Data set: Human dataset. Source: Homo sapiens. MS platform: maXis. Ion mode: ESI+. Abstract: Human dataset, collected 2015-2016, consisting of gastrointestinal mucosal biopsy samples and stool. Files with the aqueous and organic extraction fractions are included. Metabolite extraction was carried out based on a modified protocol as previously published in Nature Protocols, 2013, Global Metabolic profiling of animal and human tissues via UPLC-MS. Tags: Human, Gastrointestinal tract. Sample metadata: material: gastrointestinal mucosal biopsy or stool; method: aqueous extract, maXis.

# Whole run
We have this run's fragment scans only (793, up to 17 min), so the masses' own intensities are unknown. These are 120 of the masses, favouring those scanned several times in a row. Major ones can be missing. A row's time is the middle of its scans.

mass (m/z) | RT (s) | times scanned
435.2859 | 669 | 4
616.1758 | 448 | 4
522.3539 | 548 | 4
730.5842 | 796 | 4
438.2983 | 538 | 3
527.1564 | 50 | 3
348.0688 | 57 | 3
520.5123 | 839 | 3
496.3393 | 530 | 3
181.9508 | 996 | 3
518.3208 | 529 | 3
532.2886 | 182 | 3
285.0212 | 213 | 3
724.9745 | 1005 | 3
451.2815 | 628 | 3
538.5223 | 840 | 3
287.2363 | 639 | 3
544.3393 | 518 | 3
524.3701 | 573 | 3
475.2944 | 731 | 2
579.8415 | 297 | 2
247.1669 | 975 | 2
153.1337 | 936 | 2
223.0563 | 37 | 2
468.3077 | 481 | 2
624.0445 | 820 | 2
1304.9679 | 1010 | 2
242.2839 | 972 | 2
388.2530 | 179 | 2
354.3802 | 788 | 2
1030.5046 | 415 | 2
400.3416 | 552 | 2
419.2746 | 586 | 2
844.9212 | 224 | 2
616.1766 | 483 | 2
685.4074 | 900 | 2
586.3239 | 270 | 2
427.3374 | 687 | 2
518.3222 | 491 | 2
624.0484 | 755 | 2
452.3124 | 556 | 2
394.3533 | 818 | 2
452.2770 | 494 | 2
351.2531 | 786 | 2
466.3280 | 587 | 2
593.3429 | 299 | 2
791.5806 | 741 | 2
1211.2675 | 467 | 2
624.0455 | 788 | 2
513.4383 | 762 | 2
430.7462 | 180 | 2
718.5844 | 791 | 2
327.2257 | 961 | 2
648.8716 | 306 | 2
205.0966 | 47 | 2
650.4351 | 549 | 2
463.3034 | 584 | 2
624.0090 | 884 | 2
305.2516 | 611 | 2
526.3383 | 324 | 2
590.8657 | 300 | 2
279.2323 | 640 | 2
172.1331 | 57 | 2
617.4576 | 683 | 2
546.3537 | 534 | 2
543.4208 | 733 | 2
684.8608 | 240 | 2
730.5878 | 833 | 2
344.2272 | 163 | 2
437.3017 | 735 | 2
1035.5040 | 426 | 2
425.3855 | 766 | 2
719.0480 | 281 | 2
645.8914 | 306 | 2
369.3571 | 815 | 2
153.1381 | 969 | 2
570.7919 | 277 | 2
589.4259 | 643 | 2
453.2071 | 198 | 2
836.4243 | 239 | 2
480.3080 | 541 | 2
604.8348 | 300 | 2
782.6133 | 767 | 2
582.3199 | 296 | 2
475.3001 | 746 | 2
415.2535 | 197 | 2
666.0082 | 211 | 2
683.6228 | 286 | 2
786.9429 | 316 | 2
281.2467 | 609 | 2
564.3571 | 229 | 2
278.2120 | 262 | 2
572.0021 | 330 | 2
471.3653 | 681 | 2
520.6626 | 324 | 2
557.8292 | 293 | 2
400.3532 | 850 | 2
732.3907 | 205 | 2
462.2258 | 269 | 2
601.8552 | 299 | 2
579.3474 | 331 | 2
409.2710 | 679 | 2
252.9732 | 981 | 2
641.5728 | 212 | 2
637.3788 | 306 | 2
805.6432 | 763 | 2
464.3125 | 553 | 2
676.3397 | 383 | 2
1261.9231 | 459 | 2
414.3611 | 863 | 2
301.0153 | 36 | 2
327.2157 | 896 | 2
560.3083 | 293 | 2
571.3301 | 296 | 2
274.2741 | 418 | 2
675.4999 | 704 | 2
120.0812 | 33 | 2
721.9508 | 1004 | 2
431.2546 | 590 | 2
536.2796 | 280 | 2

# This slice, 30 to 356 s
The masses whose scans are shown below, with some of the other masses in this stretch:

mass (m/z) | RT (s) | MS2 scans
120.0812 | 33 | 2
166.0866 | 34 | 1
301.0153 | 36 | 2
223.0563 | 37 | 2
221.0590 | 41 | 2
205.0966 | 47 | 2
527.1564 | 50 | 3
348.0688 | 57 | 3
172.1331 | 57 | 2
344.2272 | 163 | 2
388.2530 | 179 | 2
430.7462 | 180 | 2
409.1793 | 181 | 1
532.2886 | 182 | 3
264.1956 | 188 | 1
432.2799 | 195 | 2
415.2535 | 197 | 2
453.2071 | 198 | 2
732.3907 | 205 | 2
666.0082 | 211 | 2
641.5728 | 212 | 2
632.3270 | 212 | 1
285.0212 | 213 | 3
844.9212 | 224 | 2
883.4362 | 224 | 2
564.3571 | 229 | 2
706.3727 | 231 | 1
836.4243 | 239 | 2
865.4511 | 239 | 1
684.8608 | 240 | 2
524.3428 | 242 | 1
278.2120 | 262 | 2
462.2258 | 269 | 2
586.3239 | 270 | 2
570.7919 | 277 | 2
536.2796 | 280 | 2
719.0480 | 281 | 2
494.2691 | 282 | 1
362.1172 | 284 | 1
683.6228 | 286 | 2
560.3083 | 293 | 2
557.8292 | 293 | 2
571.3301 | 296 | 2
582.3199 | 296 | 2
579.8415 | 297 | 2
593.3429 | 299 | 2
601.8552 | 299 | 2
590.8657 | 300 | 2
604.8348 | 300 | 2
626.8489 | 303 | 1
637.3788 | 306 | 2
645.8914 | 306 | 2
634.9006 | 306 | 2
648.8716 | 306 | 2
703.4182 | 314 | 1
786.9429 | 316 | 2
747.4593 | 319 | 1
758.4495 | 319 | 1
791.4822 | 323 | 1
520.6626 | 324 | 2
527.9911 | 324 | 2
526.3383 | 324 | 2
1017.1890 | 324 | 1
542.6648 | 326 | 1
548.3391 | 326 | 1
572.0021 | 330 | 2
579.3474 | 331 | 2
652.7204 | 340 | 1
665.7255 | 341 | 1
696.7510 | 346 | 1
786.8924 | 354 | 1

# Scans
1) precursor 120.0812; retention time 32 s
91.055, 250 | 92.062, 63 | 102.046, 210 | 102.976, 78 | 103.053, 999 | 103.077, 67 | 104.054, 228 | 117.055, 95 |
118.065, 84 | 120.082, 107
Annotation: The ion is C8H10N+. Possibly formed in the source.

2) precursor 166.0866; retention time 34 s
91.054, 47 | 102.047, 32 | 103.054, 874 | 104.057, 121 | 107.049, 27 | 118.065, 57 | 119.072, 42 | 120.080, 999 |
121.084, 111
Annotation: Neutral losses: CH2O2 (formic acid (or H2O + CO)) to 120.080. Marker ions: 120.080 phenylalanine immonium. C9H11NO2, seen as [M+H]+. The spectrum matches Phenylalanine, c1cccc(CC(N)C(=O)O)c1 (MSI level 2).

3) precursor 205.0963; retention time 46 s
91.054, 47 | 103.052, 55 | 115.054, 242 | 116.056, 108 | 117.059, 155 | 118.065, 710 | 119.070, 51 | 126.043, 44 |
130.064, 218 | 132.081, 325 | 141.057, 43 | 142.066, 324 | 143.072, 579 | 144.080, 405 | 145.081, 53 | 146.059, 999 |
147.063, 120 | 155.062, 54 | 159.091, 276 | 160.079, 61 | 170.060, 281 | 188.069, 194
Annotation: Fragments: 146.059 C9H8NO+, 144.080 C10H10N+, 118.065 C8H8N+. Neutral formula C11H12N2O2 ([M+H]+); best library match Tryptophan, SMILES NC(Cc1c[nH]c2ccccc12)C(=O)O. (Organoheterocyclic compounds / Indoles and derivatives)

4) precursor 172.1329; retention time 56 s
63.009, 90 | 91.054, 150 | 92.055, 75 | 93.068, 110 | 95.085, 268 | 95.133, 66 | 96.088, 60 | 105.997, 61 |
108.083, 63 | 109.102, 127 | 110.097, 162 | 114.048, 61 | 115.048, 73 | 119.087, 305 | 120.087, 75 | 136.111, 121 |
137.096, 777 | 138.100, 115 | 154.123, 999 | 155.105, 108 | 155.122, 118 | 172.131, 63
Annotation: Assigned ions: 154.123 C9H16NO+, 137.096 C9H13O+, 136.111 C9H14N+, 110.097 C7H12N+, 95.085 C7H11+, 91.054 C7H7+. Likely gabapentin, NCC1(CC(=O)O)CCCCC1 (C9H17NO2, [M+H]+).
Ranked candidates for C9H17NO2 [M+H]+: gabapentin, NCC1(CC(=O)O)CCCCC1: 82%; something else: 18%

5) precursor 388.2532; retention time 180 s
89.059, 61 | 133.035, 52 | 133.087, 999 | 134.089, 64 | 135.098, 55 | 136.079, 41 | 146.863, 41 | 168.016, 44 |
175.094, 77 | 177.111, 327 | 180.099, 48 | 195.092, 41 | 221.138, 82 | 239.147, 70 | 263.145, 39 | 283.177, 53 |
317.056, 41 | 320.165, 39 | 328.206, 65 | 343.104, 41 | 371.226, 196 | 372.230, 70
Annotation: Likely Octaethylene glycol, OCCOCCOCCOCCOCCOCCOCCOCCO (C16H34O9, [M+NH4]+).
Ranked candidates for C16H34O9 [M+NH4]+: Octaethylene glycol, OCCOCCOCCOCCOCCOCCOCCOCCO: 85%; something else: 15%

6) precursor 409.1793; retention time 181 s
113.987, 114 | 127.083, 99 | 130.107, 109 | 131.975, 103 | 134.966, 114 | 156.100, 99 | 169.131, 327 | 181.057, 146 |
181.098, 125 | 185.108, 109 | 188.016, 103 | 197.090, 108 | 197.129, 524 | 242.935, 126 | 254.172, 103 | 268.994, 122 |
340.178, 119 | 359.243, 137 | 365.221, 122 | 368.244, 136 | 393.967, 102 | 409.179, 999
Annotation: Elutes with scan 5, and the two masses fit one molecule, C16H34O9, as [M+NH4]+ there and [M+K]+ here. From this scan alone: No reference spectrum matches. Formula: undetermined.

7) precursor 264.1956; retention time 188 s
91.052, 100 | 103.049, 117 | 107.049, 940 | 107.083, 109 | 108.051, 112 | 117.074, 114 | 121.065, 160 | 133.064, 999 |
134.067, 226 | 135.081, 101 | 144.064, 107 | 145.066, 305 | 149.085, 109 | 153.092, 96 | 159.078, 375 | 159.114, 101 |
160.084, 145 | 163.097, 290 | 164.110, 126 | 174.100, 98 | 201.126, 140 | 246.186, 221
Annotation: Fragments: 246.186 C16H24NO+, 201.126 C14H17O+, 135.081 C9H11O+, 133.064 C9H9O+, 121.065 C8H9O+, 107.049 C7H7O+. C16H26NO2+; most likely C16H25NO2 as [M+H]+. No structure assigned.
Ranked candidates for C16H25NO2 [M+H]+: Desvenlafaxine, CN(C)CC(c1ccc(O)cc1)C1(O)CCCCC1: 28%; something else: 72%

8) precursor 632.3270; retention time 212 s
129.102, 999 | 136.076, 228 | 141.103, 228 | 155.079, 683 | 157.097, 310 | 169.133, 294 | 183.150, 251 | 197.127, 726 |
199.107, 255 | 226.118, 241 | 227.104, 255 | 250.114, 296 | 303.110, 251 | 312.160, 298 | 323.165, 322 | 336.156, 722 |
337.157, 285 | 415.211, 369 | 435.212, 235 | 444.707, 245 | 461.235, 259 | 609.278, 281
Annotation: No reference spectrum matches. Formula: undetermined. Low-mass fragments fit 141.103 C7H13N2O+.

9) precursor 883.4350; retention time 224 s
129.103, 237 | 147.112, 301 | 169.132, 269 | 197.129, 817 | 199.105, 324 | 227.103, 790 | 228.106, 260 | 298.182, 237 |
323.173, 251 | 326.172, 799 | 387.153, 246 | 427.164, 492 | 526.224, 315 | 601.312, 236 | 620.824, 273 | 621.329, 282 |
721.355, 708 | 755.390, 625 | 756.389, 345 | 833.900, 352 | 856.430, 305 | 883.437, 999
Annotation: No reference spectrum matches. Formula: undetermined.

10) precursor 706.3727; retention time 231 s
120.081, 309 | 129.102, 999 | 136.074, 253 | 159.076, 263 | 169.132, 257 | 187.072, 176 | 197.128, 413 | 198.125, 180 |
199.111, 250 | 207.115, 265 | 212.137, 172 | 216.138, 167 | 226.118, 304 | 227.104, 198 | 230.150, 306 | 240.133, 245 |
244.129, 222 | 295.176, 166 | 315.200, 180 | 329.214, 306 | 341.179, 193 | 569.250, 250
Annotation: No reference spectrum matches. Formula: undetermined. Low-mass fragments fit 120.081 C8H10N+.

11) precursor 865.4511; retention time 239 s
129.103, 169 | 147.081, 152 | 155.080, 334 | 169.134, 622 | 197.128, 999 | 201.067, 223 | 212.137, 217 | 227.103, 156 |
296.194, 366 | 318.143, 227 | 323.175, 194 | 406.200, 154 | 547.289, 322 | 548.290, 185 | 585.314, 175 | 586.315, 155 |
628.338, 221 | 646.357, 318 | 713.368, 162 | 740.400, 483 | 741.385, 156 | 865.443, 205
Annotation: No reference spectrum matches. Formula: undetermined. Low-mass fragments fit 169.134 C9H17N2O+.

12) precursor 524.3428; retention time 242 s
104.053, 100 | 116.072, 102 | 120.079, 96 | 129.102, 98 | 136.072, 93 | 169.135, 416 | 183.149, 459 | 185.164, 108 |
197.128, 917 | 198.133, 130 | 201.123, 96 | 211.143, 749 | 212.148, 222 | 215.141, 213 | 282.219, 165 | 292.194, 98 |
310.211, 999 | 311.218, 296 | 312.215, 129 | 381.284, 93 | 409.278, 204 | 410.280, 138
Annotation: Assigned ions: 310.211 C16H28N3O3+, 211.143 C11H19N2O2+, 197.128 C10H17N2O2+. C26H46N5O6+; most likely C26H45N5O6 as [M+H]+. No structure assigned. Class: Polypeptides.
Ranked candidates for C26H45N5O6 [M+H]+: CC(C)CC(NC(=O)C1CCCN1C(=O)C(N)C(C)C)C(=O)NC(C(=O)N1CCCC1C(=O)O)C(C)C (in silico): 12%; CC(C)CC(NC(=O)C(N)C(C)C)C(=O)N1CCCC1C(=O)NC(C(=O)N1CCCC1C(=O)O)C(C)C: 12%; CCC(C)C(NC(=O)C1CCCN1C(=O)C(N)C(C)C)C(=O)NC(C(=O)N1CCCC1C(=O)O)C(C)C (in silico): 5%; something else: 71%

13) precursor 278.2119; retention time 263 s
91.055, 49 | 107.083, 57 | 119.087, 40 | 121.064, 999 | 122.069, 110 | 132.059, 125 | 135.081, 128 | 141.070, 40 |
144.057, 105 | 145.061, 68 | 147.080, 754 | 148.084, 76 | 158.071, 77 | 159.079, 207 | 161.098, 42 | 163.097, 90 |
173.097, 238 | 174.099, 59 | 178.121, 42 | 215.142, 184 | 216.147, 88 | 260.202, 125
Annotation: Fragment formulas: 215.142 C15H19O+, 147.080 C10H11O+, 135.081 C9H11O+, 121.064 C8H9O+. [M+H]+, C17H27NO2, COc1ccc(C(CN(C)C)C2(O)CCCCC2)cc1, Venlafaxine [level 2]. Class: Benzenoids / Phenol ethers.

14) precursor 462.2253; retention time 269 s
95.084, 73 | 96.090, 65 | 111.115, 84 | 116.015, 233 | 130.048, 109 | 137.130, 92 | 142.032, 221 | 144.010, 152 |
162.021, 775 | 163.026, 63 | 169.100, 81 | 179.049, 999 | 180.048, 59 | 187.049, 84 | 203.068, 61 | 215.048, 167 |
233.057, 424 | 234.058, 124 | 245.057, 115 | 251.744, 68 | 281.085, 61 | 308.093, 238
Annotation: Fragments: 162.021 C5H8NO3S+, 142.032 C6H8NOS+, 116.015 C4H6NOS+. [M+H]+ of C20H35N3O7S; a weak lead is CCCCCCCCCC(=O)NC(CCC(=O)NC(CS)C(=O)NCC(=O)O)C(=O)O or something close to it. Class: Carboxylic acids and derivatives.

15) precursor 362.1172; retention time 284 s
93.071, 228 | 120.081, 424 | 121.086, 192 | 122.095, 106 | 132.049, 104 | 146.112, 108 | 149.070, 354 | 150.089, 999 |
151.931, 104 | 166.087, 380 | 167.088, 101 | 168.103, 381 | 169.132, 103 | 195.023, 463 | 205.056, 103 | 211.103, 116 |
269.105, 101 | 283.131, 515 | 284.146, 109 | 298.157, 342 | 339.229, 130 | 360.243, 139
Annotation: Fragment formulas: 168.103 C9H14NO2+, 167.088 C10H15S+, 149.070 C8H9N2O+, 122.095 C8H12N+, 120.081 C8H10N+, 93.071 C7H9+. Likely Omeprazole sulfone, COc1ccc2nc(S(=O)(=O)Cc3ncc(C)c(OC)c3C)[nH]c2c1 (C17H19N3O4S, [M+H]+).
Ranked candidates for C17H19N3O4S [M+H]+: Omeprazole sulfone, COc1ccc2nc(S(=O)(=O)Cc3ncc(C)c(OC)c3C)[nH]c2c1: 81%; COc1c(C)cnc(CS(=O)(=O)c2nc3ccccc3n2OC)c1C: 5%; COc1ccc2[nH]c(S(=O)Cc3ncc(C)c(OC)c3C)nc2c1O: 4%; 5-hydroxyomeprazole, COc1ccc2nc([S+]([O-])Cc3ncc(CO)c(OC)c3C)[nH]c2c1: 3%; something else: 7%

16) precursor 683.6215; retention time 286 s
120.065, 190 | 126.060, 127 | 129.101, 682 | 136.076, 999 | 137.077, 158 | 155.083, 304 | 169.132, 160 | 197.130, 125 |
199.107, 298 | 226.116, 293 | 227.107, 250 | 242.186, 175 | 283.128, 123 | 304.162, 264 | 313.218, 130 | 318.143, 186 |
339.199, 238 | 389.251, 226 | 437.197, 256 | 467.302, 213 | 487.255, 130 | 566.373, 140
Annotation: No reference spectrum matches. Formula: undetermined. Low-mass fragments fit 136.076 C8H10NO+, 120.065 C4H10NO3+.

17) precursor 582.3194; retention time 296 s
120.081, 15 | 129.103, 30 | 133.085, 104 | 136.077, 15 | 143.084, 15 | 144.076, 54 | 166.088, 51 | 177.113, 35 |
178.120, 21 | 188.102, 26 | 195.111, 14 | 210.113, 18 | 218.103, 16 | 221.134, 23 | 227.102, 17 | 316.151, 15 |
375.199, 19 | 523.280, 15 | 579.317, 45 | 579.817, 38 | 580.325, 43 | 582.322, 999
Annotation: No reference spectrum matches. Formula: undetermined. Low-mass fragments fit 120.081 C8H10N+.

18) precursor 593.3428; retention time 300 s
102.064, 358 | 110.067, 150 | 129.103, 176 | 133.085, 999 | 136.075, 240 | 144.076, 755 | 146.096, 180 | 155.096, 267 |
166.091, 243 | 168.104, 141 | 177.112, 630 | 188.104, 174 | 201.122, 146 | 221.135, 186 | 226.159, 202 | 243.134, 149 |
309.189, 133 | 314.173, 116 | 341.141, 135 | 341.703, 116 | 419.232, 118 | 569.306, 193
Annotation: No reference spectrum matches. Formula: undetermined. Low-mass fragments fit 146.096 C10H12N+.

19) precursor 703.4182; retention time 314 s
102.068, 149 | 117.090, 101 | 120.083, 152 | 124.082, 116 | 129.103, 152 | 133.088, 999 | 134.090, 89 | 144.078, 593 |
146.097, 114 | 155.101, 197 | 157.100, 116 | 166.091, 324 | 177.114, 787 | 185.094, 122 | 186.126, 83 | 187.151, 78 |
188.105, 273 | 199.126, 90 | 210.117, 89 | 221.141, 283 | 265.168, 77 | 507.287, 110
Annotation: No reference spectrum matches. Formula: undetermined. Low-mass fragments fit 146.097 C10H12N+.

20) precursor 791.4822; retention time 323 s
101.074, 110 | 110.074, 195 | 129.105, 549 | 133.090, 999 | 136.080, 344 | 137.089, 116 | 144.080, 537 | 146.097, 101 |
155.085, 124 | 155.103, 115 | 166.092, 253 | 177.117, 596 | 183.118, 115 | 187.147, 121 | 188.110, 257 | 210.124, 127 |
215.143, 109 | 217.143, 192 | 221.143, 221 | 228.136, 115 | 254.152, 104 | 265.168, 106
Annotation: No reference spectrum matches. Formula: undetermined. Low-mass fragments fit 155.085 C12H11+, 146.097 C10H12N+, 144.080 C10H10N+.

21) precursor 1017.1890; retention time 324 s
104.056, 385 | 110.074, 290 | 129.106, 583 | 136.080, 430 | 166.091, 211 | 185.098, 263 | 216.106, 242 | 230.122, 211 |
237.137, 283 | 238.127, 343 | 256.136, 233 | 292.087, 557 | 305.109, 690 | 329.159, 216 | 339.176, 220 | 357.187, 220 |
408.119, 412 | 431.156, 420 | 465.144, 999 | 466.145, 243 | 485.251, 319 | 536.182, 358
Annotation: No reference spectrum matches. Formula: undetermined.

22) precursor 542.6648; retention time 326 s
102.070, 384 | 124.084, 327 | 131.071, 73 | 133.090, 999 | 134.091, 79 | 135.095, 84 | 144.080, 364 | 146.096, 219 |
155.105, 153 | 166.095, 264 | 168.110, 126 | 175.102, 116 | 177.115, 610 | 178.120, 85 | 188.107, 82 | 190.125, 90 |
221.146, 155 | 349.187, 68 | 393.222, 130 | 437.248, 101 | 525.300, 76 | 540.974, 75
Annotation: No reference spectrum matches. Formula: undetermined. Low-mass fragments fit 146.096 C10H12N+.

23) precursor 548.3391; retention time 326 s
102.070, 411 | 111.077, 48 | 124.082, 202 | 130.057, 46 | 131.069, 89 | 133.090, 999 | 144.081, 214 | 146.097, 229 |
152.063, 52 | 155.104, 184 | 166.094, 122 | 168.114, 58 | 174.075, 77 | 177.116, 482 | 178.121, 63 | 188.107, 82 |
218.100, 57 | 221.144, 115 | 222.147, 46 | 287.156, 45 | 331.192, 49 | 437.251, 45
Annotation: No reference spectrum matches. Formula: undetermined. Low-mass fragments fit 146.097 C10H12N+, 144.081 C10H10N+.

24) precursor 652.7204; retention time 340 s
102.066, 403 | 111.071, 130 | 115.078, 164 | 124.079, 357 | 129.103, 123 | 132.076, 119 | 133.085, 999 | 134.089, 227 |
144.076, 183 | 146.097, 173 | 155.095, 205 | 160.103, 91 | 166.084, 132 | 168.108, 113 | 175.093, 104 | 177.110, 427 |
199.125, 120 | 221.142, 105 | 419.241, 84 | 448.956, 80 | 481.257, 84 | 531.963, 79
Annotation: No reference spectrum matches. Formula: undetermined.

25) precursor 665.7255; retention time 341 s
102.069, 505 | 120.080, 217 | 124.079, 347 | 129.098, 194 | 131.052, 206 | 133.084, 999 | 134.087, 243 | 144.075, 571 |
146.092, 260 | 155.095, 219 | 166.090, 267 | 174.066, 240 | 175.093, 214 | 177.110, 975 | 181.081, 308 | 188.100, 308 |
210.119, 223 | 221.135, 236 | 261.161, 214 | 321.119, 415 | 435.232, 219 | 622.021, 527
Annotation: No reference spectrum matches. Formula: undetermined. Low-mass fragments fit 144.075 C5H10N3O2+, 120.080 C8H10N+.

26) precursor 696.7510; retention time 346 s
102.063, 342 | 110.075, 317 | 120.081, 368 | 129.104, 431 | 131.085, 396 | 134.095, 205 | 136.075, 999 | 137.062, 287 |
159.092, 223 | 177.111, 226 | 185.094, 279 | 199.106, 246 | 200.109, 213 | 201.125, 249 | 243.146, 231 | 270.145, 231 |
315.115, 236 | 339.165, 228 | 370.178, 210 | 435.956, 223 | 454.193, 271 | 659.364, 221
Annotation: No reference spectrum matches. Formula: undetermined. Low-mass fragments fit 120.081 C8H10N+.

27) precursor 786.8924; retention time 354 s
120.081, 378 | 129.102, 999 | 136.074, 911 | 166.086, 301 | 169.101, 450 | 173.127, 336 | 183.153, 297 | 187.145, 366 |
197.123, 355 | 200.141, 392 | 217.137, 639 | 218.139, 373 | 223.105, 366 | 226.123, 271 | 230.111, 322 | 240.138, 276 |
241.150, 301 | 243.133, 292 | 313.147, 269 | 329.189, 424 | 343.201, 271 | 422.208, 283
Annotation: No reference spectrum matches. Formula: undetermined. Low-mass fragments fit 169.101 C13H13+, 120.081 C8H10N+.

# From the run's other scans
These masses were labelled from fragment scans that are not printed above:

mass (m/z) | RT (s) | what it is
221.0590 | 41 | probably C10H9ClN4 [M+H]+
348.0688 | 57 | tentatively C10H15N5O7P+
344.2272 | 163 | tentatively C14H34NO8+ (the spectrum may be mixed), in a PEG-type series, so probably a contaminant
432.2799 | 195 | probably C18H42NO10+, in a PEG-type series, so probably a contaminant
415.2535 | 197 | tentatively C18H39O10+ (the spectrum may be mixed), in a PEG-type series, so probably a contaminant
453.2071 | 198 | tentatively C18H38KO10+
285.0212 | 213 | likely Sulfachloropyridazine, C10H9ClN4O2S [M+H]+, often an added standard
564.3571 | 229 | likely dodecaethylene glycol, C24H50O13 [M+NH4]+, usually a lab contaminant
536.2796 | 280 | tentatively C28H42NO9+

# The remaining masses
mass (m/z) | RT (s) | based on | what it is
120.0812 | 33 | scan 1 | C8H10N+
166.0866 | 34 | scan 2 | putatively Phenylalanine, C9H11NO2 [M+H]+
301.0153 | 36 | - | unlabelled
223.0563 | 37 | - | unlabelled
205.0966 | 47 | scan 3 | putatively Tryptophan, C11H12N2O2 [M+H]+
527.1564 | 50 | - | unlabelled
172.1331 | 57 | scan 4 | likely gabapentin, C9H17NO2 [M+H]+
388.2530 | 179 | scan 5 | likely Octaethylene glycol, C16H34O9 [M+NH4]+, usually a lab contaminant
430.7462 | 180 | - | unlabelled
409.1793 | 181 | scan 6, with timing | probably [M+K]+ of the molecule that gives 388.2530 (likely Octaethylene glycol), usually a lab contaminant
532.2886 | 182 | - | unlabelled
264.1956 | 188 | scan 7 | probably C16H25NO2 [M+H]+
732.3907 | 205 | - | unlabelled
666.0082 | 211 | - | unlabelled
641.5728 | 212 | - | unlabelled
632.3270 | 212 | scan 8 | unlabelled
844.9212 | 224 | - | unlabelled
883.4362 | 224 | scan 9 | unlabelled
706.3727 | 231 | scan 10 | unlabelled
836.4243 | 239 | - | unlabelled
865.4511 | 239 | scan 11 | unlabelled
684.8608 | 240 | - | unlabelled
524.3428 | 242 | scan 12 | probably C26H45N5O6 [M+H]+
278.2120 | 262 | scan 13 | putatively Venlafaxine, C17H27NO2 [M+H]+
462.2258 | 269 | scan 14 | tentatively CCCCCCCCCC(=O)NC(CCC(=O)NC(CS)C(=O)NCC(=O)O)C(=O)O or an isomer, C20H35N3O7S [M+H]+
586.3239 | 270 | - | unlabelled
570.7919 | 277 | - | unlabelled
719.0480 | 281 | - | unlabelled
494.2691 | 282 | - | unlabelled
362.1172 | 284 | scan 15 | likely Omeprazole sulfone, C17H19N3O4S [M+H]+
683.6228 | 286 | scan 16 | unlabelled
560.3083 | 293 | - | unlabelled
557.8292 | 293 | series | probably an ethoxylated polymer, in a series 44.026 Da apart in neutral mass
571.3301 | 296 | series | probably an ethoxylated polymer, in a series 44.026 Da apart in neutral mass
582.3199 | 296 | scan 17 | unlabelled
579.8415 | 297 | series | probably an ethoxylated polymer, in a series 44.026 Da apart in neutral mass
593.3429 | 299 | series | probably an ethoxylated polymer, in a series 44.026 Da apart in neutral mass
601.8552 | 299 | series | probably an ethoxylated polymer, in a series 44.026 Da apart in neutral mass
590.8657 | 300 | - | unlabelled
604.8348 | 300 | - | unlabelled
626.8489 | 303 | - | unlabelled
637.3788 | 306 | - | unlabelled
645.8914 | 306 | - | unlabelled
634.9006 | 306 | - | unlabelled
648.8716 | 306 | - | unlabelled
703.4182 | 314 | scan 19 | unlabelled
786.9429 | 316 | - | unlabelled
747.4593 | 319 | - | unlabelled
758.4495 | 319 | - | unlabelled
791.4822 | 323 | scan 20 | unlabelled
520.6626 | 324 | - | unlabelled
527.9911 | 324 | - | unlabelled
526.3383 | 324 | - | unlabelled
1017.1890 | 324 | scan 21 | unlabelled
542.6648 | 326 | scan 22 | unlabelled
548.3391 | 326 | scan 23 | unlabelled
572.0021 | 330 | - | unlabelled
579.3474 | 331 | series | probably an ethoxylated polymer, in a series 44.026 Da apart in neutral mass
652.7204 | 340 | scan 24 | unlabelled
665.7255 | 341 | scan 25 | unlabelled
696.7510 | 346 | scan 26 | unlabelled
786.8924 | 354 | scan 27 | unlabelled

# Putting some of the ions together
- At 179 s, 2 masses probably come from one molecule, likely Octaethylene glycol (C16H34O9), usually a lab contaminant: 388.2530 [M+NH4]+ and 409.1793 [M+K]+.